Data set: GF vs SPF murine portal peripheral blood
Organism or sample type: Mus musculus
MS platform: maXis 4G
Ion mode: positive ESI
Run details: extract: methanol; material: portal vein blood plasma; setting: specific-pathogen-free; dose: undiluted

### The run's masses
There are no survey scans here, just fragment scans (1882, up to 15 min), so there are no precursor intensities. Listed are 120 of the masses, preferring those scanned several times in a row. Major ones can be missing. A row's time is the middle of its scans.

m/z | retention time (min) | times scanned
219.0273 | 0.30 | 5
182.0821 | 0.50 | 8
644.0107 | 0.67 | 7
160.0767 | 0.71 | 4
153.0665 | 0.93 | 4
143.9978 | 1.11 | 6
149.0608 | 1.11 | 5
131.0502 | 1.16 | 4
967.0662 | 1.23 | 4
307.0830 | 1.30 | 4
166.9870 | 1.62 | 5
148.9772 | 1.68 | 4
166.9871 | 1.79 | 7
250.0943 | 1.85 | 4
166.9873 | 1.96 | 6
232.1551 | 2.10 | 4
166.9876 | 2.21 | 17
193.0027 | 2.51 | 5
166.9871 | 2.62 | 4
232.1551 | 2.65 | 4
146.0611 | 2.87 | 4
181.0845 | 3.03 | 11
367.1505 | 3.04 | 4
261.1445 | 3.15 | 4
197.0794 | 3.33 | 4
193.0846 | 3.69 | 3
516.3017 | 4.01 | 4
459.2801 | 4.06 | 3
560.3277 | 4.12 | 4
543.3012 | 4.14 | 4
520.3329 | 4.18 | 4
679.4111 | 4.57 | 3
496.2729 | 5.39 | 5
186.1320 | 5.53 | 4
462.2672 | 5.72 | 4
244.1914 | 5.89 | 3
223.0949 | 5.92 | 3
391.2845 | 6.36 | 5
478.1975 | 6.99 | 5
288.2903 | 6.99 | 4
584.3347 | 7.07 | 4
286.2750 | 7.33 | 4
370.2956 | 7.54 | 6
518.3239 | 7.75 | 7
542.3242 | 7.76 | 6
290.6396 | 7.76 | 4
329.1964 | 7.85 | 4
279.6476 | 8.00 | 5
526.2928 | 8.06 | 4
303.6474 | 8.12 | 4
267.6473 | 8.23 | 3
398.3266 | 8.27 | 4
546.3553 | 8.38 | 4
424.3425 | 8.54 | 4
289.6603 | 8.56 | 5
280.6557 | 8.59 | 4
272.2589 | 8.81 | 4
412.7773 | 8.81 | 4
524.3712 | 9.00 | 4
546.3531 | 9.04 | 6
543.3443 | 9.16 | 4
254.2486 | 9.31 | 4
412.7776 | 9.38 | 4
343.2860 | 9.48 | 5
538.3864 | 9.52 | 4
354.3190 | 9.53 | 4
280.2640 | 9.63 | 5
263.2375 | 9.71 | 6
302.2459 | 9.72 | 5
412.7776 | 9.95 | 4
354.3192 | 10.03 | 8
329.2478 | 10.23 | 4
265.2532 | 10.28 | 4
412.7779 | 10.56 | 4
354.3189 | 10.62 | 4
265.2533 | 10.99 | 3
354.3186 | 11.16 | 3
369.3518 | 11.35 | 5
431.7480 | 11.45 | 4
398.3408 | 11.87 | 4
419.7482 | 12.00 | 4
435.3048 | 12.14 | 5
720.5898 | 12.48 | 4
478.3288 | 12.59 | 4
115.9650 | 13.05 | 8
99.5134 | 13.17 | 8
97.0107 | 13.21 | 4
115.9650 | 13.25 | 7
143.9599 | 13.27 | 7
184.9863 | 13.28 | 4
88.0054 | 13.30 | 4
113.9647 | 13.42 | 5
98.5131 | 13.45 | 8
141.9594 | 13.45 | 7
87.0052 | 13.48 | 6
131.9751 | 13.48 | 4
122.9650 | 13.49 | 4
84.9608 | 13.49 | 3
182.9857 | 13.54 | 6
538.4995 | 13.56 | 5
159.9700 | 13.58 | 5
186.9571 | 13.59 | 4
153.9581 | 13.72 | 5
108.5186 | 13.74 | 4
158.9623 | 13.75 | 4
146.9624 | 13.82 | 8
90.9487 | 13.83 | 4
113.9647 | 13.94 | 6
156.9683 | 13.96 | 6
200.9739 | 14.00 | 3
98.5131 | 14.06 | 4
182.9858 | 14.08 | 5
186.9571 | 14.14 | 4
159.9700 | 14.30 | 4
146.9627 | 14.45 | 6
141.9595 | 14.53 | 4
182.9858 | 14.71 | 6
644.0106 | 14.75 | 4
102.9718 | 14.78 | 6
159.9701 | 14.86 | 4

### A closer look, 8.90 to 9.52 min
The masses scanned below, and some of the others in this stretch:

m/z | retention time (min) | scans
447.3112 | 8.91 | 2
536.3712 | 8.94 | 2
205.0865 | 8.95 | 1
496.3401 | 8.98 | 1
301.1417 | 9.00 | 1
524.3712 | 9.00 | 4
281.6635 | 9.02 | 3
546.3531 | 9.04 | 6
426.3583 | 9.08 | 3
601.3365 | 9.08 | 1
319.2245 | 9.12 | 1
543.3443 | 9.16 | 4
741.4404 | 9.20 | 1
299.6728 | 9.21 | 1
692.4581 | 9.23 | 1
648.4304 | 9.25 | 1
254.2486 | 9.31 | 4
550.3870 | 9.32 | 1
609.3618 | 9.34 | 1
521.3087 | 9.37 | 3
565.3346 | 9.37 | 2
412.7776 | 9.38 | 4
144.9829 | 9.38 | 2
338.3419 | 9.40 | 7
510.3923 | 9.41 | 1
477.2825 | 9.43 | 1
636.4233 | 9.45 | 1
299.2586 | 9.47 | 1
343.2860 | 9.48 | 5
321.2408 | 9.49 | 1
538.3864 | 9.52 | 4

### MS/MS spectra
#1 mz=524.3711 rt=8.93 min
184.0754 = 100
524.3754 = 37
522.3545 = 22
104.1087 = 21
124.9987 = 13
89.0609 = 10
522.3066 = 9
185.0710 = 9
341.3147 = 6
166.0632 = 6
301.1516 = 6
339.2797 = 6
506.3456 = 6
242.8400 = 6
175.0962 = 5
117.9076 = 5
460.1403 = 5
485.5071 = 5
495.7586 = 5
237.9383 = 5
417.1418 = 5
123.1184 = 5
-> lysophosphatidylcholine; LPC 18:0; C26H54NO7P; [M+H]+.
Peaks: 123.1184 C9H15+ | 166.0632 C5H13NO3P+ | 184.0754 C5H15NO4P+ | 524.3754 C26H55NO7P+ (precursor)

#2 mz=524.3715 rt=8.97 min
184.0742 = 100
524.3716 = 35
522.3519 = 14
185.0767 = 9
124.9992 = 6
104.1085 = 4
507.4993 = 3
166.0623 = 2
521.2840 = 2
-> Fragments are those of a lysophosphatidylcholine. Mass fits LPC 18:0, C26H54NO7P, as [M+H]+.
Peaks: 104.1085 C5H14NO+ | 184.0742 C5H15NO4P+ | 524.3716 C26H55NO7P+ (precursor)

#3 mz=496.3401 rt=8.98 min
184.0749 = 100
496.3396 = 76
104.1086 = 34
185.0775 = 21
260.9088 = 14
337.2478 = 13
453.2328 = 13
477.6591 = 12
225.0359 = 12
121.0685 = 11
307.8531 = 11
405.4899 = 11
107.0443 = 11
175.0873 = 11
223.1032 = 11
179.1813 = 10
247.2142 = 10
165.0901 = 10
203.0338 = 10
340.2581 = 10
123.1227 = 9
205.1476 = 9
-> LPC 16:0, C24H50NO7P, [M+H]+; lysophosphatidylcholine by its class-specific fragments. The spectrum gives chain length, not branching or attachment site.
Peaks: 104.1086 C5H14NO+ | 179.1813 C13H23+ | 184.0749 C5H15NO4P+ | 496.3396 C24H51NO7P+ (precursor)

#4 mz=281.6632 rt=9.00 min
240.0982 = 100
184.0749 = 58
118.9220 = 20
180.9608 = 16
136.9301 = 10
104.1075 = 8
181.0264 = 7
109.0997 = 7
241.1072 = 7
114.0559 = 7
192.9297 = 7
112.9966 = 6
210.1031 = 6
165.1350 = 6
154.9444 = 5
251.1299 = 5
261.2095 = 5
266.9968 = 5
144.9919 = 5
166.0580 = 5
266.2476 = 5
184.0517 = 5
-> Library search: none. No confident formula.

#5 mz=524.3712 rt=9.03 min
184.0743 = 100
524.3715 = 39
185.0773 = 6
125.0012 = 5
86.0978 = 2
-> Composition C26H55NO7P+; not identified further. Likely class: Glycerophospholipids.
Peaks: 125.0012 C2H6O4P+ | 184.0743 C5H15NO4P+ | 524.3715 C26H55NO7P+ (precursor)

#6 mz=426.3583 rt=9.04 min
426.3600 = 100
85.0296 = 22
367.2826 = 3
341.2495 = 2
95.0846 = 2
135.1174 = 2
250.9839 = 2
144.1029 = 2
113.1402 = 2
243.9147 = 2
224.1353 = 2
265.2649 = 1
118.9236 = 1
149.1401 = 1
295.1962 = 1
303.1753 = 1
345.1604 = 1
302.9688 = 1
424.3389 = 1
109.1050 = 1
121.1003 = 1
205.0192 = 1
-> Composition C25H48NO4+; not identified further. Likely class: Fatty Acyls.
Peaks: 85.0296 C4H5O2+ | 135.1174 C10H15+ | 144.1029 C7H14NO2+ | 426.3600 C25H48NO4+ (precursor)

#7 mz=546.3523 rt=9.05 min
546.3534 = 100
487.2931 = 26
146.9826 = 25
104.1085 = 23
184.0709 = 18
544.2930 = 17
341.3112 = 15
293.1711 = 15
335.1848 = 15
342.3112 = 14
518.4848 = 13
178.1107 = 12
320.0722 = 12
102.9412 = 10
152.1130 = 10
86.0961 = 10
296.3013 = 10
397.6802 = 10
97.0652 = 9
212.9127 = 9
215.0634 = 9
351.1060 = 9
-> Comes out with scan 1, and the two masses fit one molecule, C26H54NO7P, as [M+H]+ there and [M+Na]+ here. So this ion is probably C26H54NNaO7P+.

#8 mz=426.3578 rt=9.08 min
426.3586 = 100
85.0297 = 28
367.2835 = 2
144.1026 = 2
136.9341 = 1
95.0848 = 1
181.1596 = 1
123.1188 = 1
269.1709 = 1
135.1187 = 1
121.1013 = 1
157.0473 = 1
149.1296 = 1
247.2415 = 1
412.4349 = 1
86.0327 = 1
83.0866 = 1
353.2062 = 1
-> Composition C25H48NO4+; not identified further. This scan alone may not settle the call.
Peaks: 85.0297 C4H5O2+ | 144.1026 C7H14NO2+ | 426.3586 C25H48NO4+ (precursor)

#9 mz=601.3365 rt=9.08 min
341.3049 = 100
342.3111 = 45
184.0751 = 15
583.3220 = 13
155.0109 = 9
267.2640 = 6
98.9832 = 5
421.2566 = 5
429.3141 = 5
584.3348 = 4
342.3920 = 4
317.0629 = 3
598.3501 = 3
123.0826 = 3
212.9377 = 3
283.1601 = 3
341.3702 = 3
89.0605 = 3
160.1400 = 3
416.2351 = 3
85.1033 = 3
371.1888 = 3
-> Tentative composition C27H54O12P+. This scan alone may not settle the call.

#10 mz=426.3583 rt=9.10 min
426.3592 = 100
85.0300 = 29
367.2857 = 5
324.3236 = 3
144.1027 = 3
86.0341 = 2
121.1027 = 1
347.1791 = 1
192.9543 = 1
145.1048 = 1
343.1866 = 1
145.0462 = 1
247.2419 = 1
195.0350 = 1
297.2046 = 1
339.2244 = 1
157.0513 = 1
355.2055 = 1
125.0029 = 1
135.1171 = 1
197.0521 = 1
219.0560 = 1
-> acylcarnitine; CAR 18:1; C25H47NO4; [M+H]+.
Peaks: 121.1027 C9H13+ | 144.1027 C7H14NO2+ | 367.2857 C22H39O4+ loss of C3H9N | 426.3592 C25H48NO4+ (precursor)

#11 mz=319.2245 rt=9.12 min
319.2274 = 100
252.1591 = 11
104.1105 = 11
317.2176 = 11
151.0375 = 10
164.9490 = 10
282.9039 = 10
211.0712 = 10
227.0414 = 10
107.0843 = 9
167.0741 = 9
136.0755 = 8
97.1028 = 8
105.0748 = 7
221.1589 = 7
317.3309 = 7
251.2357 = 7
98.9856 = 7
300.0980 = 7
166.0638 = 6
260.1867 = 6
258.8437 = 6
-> Composition C18H32NaO3+; not identified further. This ion alone may not settle the call.

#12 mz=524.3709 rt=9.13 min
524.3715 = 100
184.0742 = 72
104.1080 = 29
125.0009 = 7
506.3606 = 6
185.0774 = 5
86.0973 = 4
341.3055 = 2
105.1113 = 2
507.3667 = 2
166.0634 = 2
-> [M+H]+ of LPC 18:0, C26H54NO7P (rule-based lipid annotation).
Peaks: 86.0973 C5H12N+ | 104.1080 C5H14NO+ | 125.0009 C2H6O4P+ | 184.0742 C5H15NO4P+ | 524.3715 C26H55NO7P+ (precursor)

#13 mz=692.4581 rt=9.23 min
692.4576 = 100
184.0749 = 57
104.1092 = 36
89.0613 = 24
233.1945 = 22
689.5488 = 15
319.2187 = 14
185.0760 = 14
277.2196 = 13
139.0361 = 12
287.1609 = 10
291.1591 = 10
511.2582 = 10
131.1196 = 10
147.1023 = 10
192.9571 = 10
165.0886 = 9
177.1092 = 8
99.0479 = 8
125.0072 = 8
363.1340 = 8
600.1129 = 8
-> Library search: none. No confident formula. Low-mass fragments fit 147.1023 C7H15O3+.

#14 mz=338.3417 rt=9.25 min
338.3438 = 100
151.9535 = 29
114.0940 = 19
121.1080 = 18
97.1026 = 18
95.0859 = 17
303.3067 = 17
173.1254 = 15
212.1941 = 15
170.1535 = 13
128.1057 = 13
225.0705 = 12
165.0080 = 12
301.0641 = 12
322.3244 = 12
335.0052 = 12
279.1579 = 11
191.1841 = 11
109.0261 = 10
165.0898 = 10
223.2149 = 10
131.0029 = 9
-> Tentative composition C22H44NO+. This scan alone may not settle the call.

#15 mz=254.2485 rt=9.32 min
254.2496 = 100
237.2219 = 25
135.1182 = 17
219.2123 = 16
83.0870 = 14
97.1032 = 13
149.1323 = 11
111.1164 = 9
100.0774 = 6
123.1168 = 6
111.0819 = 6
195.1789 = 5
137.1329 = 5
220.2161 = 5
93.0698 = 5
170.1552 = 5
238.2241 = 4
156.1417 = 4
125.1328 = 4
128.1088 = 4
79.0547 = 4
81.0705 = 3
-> Probably FA 16:1 amide, C16H31NO, as [M+H]+.
Peaks: 79.0547 C6H7+ | 81.0705 C6H9+ | 83.0870 C6H11+ | 93.0698 C7H9+ | 111.0819 C7H11O+ | 123.1168 C9H15+ | 125.1328 C9H17+ | 128.1088 C7H14NO+ | 135.1182 C10H15+ | 137.1329 C10H17+ | 170.1552 C10H20NO+ loss of C6H12 | 219.2123 C16H27+ loss of H2O + NH3 | 237.2219 C16H29O+ loss of NH3 | 254.2496 C16H32NO+ (precursor)

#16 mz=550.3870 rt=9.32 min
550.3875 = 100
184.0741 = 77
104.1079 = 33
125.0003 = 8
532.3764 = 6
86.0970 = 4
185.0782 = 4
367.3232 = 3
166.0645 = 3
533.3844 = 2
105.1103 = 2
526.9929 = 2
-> LPC 20:1, C28H56NO7P, [M+H]+; lysophosphatidylcholine by its class-specific fragments. The chain is known only by its carbons and double bonds.
Peaks: 86.0970 C5H12N+ | 104.1079 C5H14NO+ | 125.0003 C2H6O4P+ | 184.0741 C5H15NO4P+ | 367.3232 C23H43O3+ | 550.3875 C28H57NO7P+ (precursor)

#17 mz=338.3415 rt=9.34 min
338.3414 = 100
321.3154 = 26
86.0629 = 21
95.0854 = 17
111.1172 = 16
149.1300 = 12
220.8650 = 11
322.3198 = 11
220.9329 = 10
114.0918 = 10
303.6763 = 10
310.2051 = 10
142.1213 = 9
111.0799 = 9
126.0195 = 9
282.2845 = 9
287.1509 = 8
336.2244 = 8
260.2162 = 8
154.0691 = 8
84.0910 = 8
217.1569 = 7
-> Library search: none. No confident formula. Low-mass fragments fit 126.0195 C5H4NO3+, 114.0918 C6H12NO+, 111.1172 C8H15+.

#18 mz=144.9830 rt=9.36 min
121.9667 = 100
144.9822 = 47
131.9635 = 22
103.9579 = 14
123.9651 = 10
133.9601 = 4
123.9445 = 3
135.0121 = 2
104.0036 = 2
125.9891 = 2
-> Tentative composition C5H2N2NaS+. This spectrum alone may not be enough to confirm it. Much of the strong signal is not assigned to this ion.

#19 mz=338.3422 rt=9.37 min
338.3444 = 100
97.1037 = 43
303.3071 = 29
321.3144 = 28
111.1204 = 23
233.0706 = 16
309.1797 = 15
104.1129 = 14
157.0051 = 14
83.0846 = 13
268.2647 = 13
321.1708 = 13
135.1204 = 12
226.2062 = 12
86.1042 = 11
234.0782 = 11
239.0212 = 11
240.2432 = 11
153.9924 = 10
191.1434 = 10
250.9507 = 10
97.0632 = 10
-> Composition C22H44NO+; not identified further. This scan alone may not settle the call.

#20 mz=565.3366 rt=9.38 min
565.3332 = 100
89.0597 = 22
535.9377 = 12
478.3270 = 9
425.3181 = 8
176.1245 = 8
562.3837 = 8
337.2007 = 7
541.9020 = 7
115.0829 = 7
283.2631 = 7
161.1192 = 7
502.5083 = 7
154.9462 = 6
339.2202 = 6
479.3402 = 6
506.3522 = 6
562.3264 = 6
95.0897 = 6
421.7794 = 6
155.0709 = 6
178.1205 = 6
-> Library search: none. No confident formula. Mass differences fit C3H2O3 to 479.3402. Low-mass fragments fit 155.0709 C8H11O3+, 89.0597 C4H9O2+. Commonly read as 89.0597 (polyethylene glycol unit), though other structures fit.

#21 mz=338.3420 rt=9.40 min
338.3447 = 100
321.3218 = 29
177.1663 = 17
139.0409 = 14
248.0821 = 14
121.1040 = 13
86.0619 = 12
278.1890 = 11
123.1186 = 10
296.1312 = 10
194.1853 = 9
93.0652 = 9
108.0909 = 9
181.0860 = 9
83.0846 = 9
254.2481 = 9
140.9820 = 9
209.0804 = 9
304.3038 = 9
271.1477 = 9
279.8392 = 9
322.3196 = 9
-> Composition C22H44NO+; not identified further. This scan alone may not settle the call.

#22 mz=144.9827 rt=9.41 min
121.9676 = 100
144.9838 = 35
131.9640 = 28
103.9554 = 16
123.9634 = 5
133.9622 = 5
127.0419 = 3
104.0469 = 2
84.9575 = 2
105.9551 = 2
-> Likely inorganic or metal-containing ion.

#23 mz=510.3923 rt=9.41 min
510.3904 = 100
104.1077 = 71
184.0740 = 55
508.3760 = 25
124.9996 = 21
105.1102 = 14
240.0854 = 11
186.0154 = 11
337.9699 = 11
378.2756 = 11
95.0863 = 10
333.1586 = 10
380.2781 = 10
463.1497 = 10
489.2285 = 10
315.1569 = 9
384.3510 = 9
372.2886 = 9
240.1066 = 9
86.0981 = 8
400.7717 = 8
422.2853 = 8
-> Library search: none. No confident formula. Low-mass fragments fit 104.1077 C5H14NO+, 95.0863 C7H11+. Commonly read as 104.1077 (choline), though other structures fit.

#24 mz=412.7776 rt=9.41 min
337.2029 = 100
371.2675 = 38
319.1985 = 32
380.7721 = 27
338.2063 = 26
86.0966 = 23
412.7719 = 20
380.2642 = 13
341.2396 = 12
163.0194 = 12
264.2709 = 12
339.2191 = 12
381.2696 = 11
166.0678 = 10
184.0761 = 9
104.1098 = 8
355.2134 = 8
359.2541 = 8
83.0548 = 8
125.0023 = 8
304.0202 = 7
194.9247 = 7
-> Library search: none. No confident formula. Low-mass fragments fit 86.0966 C5H12N+.

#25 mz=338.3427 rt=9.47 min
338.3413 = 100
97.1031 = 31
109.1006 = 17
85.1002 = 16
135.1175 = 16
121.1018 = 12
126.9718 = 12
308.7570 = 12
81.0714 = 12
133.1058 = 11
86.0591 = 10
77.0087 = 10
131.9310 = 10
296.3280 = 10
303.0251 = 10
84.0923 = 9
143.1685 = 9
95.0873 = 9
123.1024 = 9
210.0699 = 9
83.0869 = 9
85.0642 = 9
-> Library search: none. No confident formula. Low-mass fragments fit 135.1175 C10H15+, 121.1018 C9H13+.

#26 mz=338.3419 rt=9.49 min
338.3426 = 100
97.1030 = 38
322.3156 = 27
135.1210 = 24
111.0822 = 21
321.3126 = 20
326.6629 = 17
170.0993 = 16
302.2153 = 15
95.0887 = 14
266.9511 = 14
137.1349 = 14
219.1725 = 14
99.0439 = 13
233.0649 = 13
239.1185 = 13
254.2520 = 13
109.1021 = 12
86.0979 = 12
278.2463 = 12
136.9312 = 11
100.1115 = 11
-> Tentative composition C22H44NO+. This scan alone may not settle the call. Much of the strong signal is not assigned to this ion.

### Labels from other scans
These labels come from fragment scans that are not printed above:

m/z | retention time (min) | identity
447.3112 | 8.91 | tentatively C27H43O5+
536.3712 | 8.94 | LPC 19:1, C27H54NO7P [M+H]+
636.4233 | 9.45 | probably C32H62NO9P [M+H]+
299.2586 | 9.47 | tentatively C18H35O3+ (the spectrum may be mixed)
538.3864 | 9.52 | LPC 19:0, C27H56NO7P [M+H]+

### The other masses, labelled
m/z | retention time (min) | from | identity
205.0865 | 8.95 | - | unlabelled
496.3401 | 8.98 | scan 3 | LPC 16:0, C24H50NO7P [M+H]+
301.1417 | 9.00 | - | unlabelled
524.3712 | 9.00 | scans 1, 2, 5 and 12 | LPC 18:0, C26H54NO7P [M+H]+
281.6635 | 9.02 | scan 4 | unlabelled
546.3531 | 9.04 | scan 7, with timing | probably [M+Na]+ of the molecule that gives 524.3712 (LPC 18:0)
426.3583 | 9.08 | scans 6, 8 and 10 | CAR 18:1, C25H47NO4 [M+H]+
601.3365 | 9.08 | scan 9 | tentatively C27H54O12P+
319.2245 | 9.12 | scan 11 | probably C18H32NaO3+
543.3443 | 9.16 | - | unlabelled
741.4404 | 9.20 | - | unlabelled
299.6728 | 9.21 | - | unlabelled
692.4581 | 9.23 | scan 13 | unlabelled
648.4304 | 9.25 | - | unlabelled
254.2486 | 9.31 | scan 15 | likely FA 16:1 amide, C16H31NO [M+H]+
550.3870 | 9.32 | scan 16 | LPC 20:1, C28H56NO7P [M+H]+
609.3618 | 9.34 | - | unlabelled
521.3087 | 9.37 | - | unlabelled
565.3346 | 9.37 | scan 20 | unlabelled
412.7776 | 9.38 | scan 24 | unlabelled
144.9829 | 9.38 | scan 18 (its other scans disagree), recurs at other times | tentatively C5H2N2NaS+ (the spectrum may be mixed) (perhaps background, or a peak's tail)
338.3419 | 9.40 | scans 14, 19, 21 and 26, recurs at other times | tentatively C22H44NO+ (perhaps background, or a peak's tail)
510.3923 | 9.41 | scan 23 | unlabelled
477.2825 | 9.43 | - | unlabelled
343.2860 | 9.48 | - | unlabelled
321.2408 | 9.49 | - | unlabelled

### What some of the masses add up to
- At 9.00 min, 2 masses probably come from one molecule, LPC 18:0 (C26H54NO7P): 524.3712 [M+H]+ and 546.3531 [M+Na]+.